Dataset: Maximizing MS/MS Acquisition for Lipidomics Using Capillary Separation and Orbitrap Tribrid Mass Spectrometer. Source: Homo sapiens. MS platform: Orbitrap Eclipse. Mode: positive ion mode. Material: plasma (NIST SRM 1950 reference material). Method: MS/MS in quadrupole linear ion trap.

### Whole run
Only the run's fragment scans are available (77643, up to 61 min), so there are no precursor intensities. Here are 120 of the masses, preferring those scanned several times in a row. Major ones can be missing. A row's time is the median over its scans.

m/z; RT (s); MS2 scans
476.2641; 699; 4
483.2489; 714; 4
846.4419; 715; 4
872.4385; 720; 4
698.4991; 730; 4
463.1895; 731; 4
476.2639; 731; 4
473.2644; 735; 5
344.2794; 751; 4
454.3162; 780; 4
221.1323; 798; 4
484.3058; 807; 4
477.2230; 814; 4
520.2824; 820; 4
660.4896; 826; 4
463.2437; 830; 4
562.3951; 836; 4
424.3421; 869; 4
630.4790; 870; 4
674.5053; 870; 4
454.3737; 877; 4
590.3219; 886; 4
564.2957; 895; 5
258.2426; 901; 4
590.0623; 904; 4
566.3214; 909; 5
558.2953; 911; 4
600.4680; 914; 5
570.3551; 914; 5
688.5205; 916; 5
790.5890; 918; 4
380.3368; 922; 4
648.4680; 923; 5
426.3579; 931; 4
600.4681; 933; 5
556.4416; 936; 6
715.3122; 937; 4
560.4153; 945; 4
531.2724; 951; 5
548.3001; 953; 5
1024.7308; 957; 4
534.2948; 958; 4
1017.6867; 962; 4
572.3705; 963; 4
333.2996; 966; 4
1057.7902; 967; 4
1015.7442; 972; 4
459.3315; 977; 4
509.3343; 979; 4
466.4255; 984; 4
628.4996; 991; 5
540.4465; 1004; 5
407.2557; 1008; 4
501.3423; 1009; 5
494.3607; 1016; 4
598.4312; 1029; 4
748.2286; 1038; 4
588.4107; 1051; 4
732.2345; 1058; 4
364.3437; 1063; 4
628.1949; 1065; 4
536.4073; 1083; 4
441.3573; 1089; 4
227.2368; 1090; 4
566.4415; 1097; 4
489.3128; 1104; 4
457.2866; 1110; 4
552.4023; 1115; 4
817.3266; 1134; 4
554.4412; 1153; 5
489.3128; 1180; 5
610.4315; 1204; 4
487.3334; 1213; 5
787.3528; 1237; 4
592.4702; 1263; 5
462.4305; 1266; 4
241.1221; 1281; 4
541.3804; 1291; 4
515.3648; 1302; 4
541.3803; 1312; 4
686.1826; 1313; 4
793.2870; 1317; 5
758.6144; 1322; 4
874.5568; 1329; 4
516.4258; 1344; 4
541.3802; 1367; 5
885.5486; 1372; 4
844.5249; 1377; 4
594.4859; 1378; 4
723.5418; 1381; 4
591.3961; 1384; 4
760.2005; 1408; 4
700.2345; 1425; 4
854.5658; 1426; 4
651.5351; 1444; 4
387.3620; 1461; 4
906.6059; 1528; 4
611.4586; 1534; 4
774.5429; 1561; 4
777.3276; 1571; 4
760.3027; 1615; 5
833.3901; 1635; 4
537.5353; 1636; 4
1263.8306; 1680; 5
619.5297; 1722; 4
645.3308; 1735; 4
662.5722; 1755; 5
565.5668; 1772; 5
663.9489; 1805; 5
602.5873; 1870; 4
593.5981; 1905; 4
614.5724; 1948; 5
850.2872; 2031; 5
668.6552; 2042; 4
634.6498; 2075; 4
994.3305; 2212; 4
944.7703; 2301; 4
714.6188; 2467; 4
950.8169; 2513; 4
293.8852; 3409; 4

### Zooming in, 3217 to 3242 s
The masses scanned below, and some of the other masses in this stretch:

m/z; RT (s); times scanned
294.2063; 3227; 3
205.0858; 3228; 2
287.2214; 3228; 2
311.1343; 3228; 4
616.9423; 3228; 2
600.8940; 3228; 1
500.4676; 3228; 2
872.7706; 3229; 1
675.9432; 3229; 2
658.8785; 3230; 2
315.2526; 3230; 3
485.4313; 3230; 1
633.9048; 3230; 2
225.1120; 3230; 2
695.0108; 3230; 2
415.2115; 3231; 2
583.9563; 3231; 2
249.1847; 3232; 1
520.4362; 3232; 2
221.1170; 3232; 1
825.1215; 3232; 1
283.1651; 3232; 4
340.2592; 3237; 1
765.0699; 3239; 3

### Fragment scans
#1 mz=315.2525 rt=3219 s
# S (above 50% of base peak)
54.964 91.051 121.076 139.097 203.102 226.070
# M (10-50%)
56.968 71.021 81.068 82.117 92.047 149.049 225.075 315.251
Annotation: Best ion formula, uncertain: C18H35O4+. This scan alone may not settle the call. Some main peaks are unassigned, so the spectrum may be mixed.

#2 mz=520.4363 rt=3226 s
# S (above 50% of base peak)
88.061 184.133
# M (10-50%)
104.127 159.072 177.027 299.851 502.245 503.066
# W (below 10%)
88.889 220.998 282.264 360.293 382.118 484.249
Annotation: Best ion formula, uncertain: C32H58NO4+.

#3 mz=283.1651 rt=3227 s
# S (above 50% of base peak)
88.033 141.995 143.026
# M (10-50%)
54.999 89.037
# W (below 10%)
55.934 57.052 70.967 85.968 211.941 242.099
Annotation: Best ion formula, uncertain: C14H23N2O4+. This scan alone may not settle the call. Some main peaks are unassigned, so the spectrum may be mixed.

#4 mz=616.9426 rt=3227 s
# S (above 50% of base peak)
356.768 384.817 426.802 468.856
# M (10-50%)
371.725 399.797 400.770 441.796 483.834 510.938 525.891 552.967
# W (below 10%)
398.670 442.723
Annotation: Reads as inorganic or metal-containing ion.

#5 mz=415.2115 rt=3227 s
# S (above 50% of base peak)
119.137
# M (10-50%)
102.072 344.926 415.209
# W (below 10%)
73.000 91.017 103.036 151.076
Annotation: Best ion formula, uncertain: C24H31O6+. This scan alone may not settle the call. Some main peaks are unassigned, so the spectrum may be mixed.

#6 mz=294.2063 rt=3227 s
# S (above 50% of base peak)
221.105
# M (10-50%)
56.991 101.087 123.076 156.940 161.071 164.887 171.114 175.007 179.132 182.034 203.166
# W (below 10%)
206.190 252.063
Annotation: Ion C17H28NO3+, likely [M+H]+ of C17H27NO3; structure open.

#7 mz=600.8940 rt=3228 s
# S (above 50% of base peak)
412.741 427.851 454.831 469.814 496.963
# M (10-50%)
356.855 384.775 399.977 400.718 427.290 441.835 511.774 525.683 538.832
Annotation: Reads as inorganic or metal-containing ion.

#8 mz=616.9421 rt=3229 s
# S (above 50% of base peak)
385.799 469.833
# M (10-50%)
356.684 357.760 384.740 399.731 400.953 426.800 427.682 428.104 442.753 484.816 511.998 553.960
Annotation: Reads as inorganic or metal-containing ion.

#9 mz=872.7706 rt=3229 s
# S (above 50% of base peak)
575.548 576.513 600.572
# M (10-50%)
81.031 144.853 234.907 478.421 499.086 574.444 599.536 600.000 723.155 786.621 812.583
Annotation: Best ion formula, uncertain: C55H102NO6+.

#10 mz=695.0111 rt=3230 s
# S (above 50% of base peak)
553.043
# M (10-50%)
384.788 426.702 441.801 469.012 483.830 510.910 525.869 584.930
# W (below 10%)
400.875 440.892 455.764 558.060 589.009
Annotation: Reads as inorganic or metal-containing ion.

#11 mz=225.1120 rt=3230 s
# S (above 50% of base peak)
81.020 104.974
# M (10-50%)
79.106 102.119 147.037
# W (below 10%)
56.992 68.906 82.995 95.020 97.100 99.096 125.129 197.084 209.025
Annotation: Ion formula C12H17O4+; adduct and structure open. This scan alone may not settle the call.

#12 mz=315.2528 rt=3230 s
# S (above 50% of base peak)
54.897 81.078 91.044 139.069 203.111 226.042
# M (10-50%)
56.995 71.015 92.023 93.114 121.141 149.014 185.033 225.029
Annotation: Best ion formula, uncertain: C18H35O4+. This scan alone may not settle the call. Some main peaks are unassigned, so the spectrum may be mixed.

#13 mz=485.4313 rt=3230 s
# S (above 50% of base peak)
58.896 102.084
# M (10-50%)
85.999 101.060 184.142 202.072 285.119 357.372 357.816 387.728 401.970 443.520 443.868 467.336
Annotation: Best ion formula, uncertain: C28H57N2O4+. Another ion of the same compound would help confirm this. Some main peaks are unassigned, so the spectrum may be mixed.

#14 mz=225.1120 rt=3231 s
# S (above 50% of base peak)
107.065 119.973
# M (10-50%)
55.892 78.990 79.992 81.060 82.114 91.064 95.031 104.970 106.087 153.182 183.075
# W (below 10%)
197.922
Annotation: Ion formula C12H17O4+; adduct and structure open. This scan alone may not settle the call. Some main peaks are unassigned, so the spectrum may be mixed.

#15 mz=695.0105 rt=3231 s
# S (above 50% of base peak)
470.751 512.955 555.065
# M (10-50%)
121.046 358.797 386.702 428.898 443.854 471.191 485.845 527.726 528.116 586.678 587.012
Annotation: Reads as inorganic or metal-containing ion.

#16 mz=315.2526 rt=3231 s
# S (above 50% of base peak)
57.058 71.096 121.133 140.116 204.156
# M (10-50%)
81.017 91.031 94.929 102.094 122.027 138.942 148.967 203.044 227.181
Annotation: Best ion formula, uncertain: C18H35O4+. This scan alone may not settle the call. Some main peaks are unassigned, so the spectrum may be mixed.

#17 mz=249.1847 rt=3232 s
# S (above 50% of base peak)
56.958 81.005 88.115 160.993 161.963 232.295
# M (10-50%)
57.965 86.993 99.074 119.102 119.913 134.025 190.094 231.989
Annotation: No confident match or formula.

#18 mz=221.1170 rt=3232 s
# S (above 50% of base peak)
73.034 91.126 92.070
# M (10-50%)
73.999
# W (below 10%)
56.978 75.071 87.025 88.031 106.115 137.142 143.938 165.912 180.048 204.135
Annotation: Best ion formula, uncertain: C13H17O3+. This scan alone may not settle the call. Some main peaks are unassigned, so the spectrum may be mixed.

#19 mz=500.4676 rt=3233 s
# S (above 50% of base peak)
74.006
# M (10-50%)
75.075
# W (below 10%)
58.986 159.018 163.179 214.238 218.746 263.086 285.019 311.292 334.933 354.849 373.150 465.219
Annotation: Best ion formula, uncertain: C30H62NO4+. This scan alone may not settle the call. Some main peaks are unassigned, so the spectrum may be mixed.

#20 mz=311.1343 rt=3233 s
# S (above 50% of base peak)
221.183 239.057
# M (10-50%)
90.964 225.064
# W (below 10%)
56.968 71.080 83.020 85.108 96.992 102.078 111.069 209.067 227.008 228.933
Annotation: Reads as siloxane background ion. This scan alone may not settle the call.

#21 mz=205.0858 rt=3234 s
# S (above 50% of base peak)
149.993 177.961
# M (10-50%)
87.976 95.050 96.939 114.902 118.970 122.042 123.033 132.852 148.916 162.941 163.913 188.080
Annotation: Best ion formula, uncertain: C12H13O3+. Some main peaks are unassigned, so the spectrum may be mixed.

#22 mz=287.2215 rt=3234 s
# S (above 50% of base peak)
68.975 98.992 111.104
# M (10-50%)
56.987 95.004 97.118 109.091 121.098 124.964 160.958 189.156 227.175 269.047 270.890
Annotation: Best ion formula, uncertain: C16H31O4+. Some main peaks are unassigned, so the spectrum may be mixed.

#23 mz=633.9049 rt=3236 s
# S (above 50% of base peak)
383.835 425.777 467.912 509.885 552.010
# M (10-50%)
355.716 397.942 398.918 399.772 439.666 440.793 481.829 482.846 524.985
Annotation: Reads as inorganic or metal-containing ion.

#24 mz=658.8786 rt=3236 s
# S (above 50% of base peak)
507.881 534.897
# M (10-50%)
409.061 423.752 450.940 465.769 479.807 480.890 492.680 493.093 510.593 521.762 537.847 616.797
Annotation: Reads as inorganic or metal-containing ion.

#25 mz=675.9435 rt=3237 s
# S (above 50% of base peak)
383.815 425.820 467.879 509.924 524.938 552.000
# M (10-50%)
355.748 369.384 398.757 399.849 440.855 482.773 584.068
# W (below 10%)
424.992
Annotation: Reads as inorganic or metal-containing ion.

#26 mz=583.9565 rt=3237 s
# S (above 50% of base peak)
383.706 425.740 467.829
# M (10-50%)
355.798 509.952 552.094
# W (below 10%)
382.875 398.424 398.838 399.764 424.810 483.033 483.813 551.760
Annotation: Reads as inorganic or metal-containing ion.

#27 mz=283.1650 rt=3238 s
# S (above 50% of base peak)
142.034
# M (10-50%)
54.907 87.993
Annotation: Best ion formula, uncertain: C14H23N2O4+. This scan alone may not settle the call. Some main peaks are unassigned, so the spectrum may be mixed.

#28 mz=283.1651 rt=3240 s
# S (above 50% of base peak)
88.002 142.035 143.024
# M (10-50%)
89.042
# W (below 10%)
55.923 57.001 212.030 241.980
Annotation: Best ion formula, uncertain: C14H23N2O4+. This scan alone may not settle the call.
Ranked candidates for C7H11NO2 [2M+H]+:
  1-morpholin-4-ylprop-2-en-1-one, C=CC(=O)N1CCOCC1, p=0.24
  other, p=0.76
Peak assignments:
  m/z 88.002 C2H2NO3+

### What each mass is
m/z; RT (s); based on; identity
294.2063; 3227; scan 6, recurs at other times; probably C17H27NO3 [M+H]+ (perhaps background, or a peak's tail)
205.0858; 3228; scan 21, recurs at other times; tentatively C12H13O3+ (the spectrum may be mixed) (perhaps background, or a peak's tail)
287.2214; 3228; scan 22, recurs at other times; tentatively C16H31O4+ (the spectrum may be mixed) (perhaps background, or a peak's tail)
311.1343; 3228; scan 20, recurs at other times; probably a siloxane background ion (perhaps background, or a peak's tail)
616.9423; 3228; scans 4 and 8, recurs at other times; probably an inorganic or metal-containing ion (perhaps background, or a peak's tail)
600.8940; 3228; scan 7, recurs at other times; probably an inorganic or metal-containing ion (perhaps background, or a peak's tail)
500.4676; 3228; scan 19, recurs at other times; tentatively C30H62NO4+ (the spectrum may be mixed) (perhaps background, or a peak's tail)
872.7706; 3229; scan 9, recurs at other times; tentatively C55H102NO6+ (perhaps background, or a peak's tail)
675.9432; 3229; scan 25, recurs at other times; probably an inorganic or metal-containing ion (perhaps background, or a peak's tail)
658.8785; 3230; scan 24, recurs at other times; probably an inorganic or metal-containing ion (perhaps background, or a peak's tail)
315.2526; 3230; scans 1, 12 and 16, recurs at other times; tentatively C18H35O4+ (the spectrum may be mixed) (perhaps background, or a peak's tail)
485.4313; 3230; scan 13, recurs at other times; tentatively C28H57N2O4+ (the spectrum may be mixed) (perhaps background, or a peak's tail)
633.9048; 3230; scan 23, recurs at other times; probably an inorganic or metal-containing ion (perhaps background, or a peak's tail)
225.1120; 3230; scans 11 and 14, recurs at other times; probably C12H17O4+ (perhaps background, or a peak's tail)
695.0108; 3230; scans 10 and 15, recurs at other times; probably an inorganic or metal-containing ion (perhaps background, or a peak's tail)
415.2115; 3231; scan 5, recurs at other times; tentatively C24H31O6+ (the spectrum may be mixed) (perhaps background, or a peak's tail)
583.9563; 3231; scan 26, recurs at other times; probably an inorganic or metal-containing ion (perhaps background, or a peak's tail)
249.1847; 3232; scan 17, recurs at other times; unknown (perhaps background, or a peak's tail)
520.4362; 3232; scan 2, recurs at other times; tentatively C32H58NO4+ (perhaps background, or a peak's tail)
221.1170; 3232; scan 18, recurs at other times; tentatively C13H17O3+ (the spectrum may be mixed) (perhaps background, or a peak's tail)
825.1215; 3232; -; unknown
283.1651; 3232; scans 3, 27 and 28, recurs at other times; tentatively C14H23N2O4+ (the spectrum may be mixed) (perhaps background, or a peak's tail)
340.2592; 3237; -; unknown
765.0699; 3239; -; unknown